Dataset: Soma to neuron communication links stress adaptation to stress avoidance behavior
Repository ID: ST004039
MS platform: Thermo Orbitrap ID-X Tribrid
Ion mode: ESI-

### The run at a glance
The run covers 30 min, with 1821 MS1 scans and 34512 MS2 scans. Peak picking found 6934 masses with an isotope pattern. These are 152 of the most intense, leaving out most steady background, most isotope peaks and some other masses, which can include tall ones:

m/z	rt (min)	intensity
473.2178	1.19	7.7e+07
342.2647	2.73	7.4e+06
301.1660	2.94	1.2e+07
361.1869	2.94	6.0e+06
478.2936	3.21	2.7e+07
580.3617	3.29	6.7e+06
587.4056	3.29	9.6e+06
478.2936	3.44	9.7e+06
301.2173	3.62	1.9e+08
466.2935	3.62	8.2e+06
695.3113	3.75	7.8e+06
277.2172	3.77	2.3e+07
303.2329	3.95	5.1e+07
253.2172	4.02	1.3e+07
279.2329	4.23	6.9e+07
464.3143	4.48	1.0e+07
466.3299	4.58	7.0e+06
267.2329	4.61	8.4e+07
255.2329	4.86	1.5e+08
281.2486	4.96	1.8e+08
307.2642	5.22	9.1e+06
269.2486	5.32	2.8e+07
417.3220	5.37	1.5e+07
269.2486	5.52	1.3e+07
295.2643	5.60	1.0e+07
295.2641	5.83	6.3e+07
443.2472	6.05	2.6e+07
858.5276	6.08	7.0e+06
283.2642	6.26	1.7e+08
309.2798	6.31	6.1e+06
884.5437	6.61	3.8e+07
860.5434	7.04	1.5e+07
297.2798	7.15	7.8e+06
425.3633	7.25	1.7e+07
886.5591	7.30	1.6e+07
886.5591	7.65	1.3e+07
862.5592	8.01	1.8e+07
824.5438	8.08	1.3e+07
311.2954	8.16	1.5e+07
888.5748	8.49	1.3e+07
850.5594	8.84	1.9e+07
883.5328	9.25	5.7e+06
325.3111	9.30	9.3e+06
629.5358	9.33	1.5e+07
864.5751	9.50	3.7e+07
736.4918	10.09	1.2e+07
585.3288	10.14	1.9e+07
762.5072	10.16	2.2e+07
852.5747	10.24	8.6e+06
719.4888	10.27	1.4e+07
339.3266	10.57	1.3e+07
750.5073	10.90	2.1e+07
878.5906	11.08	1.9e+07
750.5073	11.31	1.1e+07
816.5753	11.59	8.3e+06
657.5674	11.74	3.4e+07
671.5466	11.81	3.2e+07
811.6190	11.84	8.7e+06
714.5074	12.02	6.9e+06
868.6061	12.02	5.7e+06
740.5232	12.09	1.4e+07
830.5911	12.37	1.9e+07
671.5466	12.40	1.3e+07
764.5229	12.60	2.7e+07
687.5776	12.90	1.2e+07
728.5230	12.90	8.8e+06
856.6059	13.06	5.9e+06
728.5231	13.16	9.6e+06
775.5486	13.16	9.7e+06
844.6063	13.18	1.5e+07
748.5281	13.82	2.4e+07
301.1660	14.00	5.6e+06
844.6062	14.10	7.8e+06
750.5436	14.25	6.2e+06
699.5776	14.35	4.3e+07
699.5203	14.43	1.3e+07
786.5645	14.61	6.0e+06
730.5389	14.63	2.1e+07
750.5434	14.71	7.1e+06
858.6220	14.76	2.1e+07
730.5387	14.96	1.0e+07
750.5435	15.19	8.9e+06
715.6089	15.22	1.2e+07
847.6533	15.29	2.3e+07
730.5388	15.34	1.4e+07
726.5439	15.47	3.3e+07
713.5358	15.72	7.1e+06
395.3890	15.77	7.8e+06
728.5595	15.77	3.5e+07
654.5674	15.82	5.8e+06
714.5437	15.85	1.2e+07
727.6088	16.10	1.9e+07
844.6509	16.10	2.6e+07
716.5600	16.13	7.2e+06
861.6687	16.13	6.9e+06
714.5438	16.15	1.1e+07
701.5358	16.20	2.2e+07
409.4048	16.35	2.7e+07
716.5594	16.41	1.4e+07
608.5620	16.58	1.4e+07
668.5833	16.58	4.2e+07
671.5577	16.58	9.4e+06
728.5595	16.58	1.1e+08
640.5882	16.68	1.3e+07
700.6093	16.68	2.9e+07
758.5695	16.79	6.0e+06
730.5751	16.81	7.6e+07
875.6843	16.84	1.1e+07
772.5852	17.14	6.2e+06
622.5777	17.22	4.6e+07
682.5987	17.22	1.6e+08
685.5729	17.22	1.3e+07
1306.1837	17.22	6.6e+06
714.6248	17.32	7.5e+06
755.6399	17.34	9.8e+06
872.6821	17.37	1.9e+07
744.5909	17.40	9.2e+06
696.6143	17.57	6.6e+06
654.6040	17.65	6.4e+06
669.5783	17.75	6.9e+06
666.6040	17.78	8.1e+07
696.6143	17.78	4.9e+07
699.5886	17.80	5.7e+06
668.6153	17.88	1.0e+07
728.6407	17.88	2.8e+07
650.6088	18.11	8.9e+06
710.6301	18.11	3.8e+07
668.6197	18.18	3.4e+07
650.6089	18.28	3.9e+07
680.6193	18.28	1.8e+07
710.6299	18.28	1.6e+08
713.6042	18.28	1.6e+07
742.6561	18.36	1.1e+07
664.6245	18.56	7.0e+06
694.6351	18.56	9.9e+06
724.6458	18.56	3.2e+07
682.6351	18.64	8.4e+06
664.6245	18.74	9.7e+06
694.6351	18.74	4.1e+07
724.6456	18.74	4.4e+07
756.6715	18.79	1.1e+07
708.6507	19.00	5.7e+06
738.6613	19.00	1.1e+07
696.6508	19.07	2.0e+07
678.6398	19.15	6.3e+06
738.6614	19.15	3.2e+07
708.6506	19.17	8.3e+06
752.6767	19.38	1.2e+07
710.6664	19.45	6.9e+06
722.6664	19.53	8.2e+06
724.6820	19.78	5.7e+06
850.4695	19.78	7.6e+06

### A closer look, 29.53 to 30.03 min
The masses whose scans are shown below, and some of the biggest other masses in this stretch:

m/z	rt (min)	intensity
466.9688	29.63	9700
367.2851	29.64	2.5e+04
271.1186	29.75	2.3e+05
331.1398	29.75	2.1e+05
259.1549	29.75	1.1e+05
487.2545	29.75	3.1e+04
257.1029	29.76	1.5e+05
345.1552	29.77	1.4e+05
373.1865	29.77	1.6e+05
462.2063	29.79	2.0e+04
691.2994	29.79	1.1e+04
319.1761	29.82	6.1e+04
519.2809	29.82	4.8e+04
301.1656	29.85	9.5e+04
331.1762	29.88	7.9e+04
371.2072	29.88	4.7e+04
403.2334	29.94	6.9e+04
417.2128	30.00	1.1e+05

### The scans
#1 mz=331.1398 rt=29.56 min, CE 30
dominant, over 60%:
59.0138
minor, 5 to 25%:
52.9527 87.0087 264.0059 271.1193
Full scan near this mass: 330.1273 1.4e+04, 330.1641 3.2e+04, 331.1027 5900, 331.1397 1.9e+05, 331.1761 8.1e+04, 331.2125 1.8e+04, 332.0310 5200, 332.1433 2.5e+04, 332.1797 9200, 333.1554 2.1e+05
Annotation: The ion is C15H23O8-.
Peaks: 59.0138 C2H3O2- | 87.0087 C3H3O3- | 271.1193 C13H19O6- (C2H4O2 lost)

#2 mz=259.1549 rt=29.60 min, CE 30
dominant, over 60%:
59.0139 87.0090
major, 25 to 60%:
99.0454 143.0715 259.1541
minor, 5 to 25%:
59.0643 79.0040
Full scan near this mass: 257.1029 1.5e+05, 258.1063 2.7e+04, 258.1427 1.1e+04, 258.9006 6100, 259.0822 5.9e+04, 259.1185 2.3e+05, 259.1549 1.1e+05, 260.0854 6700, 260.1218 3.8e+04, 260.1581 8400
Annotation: The ion is C13H23O5-.
Peaks: 59.0139 C2H3O2- | 87.0090 C3H3O3- | 99.0454 C5H7O2- | 143.0715 C7H11O3- | 259.1541 C13H23O5- precursor

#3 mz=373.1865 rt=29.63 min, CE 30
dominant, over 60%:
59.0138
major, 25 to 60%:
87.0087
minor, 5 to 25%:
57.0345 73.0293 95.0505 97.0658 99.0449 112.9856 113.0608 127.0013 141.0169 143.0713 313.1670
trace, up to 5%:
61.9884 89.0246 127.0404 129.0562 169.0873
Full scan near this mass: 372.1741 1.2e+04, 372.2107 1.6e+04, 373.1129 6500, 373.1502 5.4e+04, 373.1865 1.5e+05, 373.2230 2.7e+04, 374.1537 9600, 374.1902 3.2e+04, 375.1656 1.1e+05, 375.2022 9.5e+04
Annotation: The ion is C18H29O8-.
Peaks: 57.0345 C3H5O- | 59.0138 C2H3O2- | 73.0293 C3H5O2- | 87.0087 C3H3O3- | 95.0505 C6H7O- | 97.0658 C6H9O- | 99.0449 C5H7O2- | 113.0608 C6H9O2- | 127.0404 C6H7O3- | 129.0562 C6H9O3- | 143.0713 C7H11O3- | 169.0873 C9H13O3-

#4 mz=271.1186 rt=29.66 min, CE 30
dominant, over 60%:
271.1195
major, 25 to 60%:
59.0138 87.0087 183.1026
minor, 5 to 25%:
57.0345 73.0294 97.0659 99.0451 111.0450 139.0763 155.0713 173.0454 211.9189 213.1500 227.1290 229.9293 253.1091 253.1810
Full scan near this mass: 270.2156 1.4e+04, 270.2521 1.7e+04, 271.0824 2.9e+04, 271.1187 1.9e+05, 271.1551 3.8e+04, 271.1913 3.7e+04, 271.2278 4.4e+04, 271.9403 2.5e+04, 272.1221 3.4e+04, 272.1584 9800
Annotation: Best ion formula, uncertain: C13H19O6-.
Peaks: 57.0345 C3H5O- | 59.0138 C2H3O2- | 73.0294 C3H5O2- | 87.0087 C3H3O3- | 97.0659 C6H9O- | 99.0451 C5H7O2- | 111.0450 C6H7O2- | 139.0763 C8H11O2- | 155.0713 C8H11O3- | 173.0454 C7H9O5- (C6H10O lost) | 183.1026 C10H15O3- (C3H4O3 lost) | 227.1290 C12H19O4- (CO2 lost) | 253.1091 C13H17O5- (H2O lost) | 271.1195 C13H19O6- precursor

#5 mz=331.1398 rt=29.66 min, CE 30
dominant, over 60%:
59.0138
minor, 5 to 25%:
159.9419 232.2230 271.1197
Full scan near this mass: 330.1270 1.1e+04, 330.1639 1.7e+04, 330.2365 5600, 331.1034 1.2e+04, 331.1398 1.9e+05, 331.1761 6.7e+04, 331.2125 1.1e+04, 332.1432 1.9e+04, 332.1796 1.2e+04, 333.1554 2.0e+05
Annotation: The ion is C15H23O8-.
Peaks: 59.0138 C2H3O2-

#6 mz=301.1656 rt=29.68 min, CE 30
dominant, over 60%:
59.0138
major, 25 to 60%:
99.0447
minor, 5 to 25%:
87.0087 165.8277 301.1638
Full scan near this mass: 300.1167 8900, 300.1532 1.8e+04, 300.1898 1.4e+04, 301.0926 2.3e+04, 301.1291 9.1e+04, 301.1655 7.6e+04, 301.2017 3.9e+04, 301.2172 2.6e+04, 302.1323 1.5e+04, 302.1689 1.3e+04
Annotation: The ion is C15H25O6-.
Peaks: 59.0138 C2H3O2- | 87.0087 C3H3O3- | 99.0447 C5H7O2- | 301.1638 C15H25O6- precursor

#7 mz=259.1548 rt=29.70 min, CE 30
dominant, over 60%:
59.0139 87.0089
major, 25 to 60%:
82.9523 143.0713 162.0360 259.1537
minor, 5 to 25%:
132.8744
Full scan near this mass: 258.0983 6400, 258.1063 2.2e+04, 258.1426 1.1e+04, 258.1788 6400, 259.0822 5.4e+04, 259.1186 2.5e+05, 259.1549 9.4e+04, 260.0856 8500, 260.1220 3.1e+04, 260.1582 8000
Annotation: The ion is C13H23O5-.
Peaks: 59.0139 C2H3O2- | 87.0089 C3H3O3- | 143.0713 C7H11O3- | 259.1537 C13H23O5- precursor

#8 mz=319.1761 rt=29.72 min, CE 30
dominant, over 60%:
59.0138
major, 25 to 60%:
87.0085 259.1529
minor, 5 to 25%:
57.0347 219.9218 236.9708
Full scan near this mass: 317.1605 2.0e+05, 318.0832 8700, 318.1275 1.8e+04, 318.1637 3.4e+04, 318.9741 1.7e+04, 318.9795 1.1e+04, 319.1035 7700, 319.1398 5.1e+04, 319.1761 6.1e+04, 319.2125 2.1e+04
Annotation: The ion is C15H27O7-.
Peaks: 57.0347 C3H5O- | 59.0138 C2H3O2- | 87.0085 C3H3O3-

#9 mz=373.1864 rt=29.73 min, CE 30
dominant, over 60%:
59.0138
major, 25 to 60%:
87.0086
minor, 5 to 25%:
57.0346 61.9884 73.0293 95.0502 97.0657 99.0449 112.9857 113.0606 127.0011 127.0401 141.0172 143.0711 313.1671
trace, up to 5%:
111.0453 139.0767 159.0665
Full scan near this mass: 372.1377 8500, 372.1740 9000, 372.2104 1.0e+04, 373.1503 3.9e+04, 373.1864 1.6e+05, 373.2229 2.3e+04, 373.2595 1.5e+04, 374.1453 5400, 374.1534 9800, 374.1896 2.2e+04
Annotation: The ion is C18H29O8-.
Peaks: 57.0346 C3H5O- | 59.0138 C2H3O2- | 73.0293 C3H5O2- | 87.0086 C3H3O3- | 95.0502 C6H7O- | 97.0657 C6H9O- | 99.0449 C5H7O2- | 111.0453 C6H7O2- | 113.0606 C6H9O2- | 127.0401 C6H7O3- | 139.0767 C8H11O2- | 143.0711 C7H11O3- | 159.0665 C7H11O4-

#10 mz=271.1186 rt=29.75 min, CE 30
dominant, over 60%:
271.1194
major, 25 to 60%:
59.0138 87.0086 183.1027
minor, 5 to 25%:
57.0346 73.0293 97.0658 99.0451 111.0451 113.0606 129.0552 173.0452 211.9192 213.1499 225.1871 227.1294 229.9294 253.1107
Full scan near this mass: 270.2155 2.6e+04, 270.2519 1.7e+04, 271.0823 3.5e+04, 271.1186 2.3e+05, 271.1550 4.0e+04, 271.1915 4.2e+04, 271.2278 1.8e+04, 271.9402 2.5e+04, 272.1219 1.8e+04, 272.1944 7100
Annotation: C13H19O6-; most likely C13H20O6 as [M-H]-. No structure assigned.
Peaks: 57.0346 C3H5O- | 59.0138 C2H3O2- | 73.0293 C3H5O2- | 87.0086 C3H3O3- | 97.0658 C6H9O- | 99.0451 C5H7O2- | 111.0451 C6H7O2- | 113.0606 C6H9O2- | 129.0552 C6H9O3- | 173.0452 C7H9O5- (C6H10O lost) | 183.1027 C10H15O3- (C3H4O3 lost) | 227.1294 C12H19O4- (CO2 lost) | 271.1194 C13H19O6- precursor

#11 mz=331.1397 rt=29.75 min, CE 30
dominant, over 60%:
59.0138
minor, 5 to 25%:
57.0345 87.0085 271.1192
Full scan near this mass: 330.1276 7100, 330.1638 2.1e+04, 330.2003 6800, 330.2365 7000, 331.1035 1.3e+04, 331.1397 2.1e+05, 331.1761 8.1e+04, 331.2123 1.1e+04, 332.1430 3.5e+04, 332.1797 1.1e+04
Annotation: The ion is C15H23O8-.
Peaks: 57.0345 C3H5O- | 59.0138 C2H3O2- | 87.0085 C3H3O3- | 271.1192 C13H19O6- (C2H4O2 lost)

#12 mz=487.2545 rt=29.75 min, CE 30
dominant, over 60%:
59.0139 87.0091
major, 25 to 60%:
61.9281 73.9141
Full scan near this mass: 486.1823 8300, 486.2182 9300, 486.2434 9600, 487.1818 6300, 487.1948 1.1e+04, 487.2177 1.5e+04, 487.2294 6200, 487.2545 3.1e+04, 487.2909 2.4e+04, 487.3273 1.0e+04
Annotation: Best ion formula, uncertain: C24H39O10-. The spectrum may be mixed.
Peaks: 59.0139 C2H3O2- | 87.0091 C3H3O3-

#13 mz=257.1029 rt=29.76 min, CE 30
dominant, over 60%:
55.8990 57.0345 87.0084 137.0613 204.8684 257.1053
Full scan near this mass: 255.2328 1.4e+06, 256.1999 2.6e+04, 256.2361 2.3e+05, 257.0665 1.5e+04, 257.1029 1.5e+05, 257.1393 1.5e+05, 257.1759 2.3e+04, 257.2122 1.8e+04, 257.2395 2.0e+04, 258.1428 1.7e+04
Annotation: The ion is C12H17O6-.
Peaks: 57.0345 C3H5O- | 87.0084 C3H3O3- | 137.0613 C8H9O2- | 257.1053 C12H17O6- precursor

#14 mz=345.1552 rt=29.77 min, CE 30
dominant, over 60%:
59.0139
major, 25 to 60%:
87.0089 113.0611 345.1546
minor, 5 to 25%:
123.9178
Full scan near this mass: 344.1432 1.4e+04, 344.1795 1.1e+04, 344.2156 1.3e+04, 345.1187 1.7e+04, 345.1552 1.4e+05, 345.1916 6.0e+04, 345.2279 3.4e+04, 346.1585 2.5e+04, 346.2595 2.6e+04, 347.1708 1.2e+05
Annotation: The ion is C16H25O8-.
Peaks: 59.0139 C2H3O2- | 87.0089 C3H3O3- | 113.0611 C6H9O2- | 345.1546 C16H25O8- precursor

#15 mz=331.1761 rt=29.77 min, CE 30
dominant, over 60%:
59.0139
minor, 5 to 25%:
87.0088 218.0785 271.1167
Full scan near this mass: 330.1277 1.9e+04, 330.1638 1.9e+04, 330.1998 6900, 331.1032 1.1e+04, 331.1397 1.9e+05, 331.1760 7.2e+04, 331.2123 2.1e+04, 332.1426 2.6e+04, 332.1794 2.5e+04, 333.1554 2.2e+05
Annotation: The ion is C16H27O7-.
Peaks: 59.0139 C2H3O2- | 87.0088 C3H3O3-

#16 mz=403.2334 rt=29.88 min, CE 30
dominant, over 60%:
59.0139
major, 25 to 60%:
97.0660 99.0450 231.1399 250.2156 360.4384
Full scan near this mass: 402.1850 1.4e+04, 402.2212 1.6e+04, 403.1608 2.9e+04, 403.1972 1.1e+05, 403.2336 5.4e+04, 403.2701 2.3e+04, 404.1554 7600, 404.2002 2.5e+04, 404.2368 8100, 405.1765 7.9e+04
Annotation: Best ion formula, uncertain: C20H35O8-. A better scan would help confirm this. The spectrum may be mixed.
Peaks: 59.0139 C2H3O2- | 97.0660 C6H9O- | 99.0450 C5H7O2-

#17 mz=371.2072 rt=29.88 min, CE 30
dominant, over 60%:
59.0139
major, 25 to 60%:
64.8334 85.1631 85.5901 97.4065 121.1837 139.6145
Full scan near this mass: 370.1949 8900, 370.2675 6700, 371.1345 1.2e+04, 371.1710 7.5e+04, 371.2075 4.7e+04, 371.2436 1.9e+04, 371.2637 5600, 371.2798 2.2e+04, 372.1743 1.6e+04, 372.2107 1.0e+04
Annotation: The ion is C19H31O7-. A better scan would help confirm this. Much of the strong signal is not assigned to this ion. The spectrum may be mixed.

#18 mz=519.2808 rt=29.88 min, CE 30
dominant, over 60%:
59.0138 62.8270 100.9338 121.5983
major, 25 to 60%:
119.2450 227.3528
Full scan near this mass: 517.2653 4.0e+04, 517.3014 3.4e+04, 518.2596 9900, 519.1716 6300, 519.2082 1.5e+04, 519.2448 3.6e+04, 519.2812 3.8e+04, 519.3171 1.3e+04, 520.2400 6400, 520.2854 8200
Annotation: Best ion formula, uncertain: C25H43O11-. This ion alone may not settle the call. Much of the strong signal is not assigned to this ion. The spectrum may be mixed.

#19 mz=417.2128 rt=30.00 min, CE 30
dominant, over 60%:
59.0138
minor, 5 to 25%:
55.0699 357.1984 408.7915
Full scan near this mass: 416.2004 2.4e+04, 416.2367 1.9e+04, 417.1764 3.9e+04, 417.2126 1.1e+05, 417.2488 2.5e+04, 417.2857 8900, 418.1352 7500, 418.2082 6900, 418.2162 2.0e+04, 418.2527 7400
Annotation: The ion is C20H33O9-. A better scan would help confirm this.
Peaks: 59.0138 C2H3O2-

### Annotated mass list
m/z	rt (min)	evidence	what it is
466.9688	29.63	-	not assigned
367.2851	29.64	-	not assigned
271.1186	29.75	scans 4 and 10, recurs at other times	probably C13H20O6 [M-H]- (perhaps background, or a peak's tail)
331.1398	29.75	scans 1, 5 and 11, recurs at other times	C15H23O8- (perhaps background, or a peak's tail)
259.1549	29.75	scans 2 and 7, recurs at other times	C13H23O5- (perhaps background, or a peak's tail)
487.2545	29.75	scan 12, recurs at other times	tentatively C24H39O10- (the spectrum may be mixed) (perhaps background, or a peak's tail)
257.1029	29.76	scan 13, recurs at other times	C12H17O6- (perhaps background, or a peak's tail)
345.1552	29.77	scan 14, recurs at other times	C16H25O8- (perhaps background, or a peak's tail)
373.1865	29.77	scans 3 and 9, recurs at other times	C18H29O8- (perhaps background, or a peak's tail)
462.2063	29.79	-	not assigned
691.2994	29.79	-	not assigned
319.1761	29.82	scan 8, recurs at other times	C15H27O7- (perhaps background, or a peak's tail)
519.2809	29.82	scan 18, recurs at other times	tentatively C25H43O11- (the spectrum may be mixed) (perhaps background, or a peak's tail)
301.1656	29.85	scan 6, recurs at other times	C15H25O6- (perhaps background, or a peak's tail)
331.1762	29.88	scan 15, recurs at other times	C16H27O7- (perhaps background, or a peak's tail)
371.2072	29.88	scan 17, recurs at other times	probably C19H31O7- (the spectrum may be mixed) (perhaps background, or a peak's tail)
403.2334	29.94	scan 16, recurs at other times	tentatively C20H35O8- (the spectrum may be mixed) (perhaps background, or a peak's tail)
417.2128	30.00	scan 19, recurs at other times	probably C20H33O9- (perhaps background, or a peak's tail)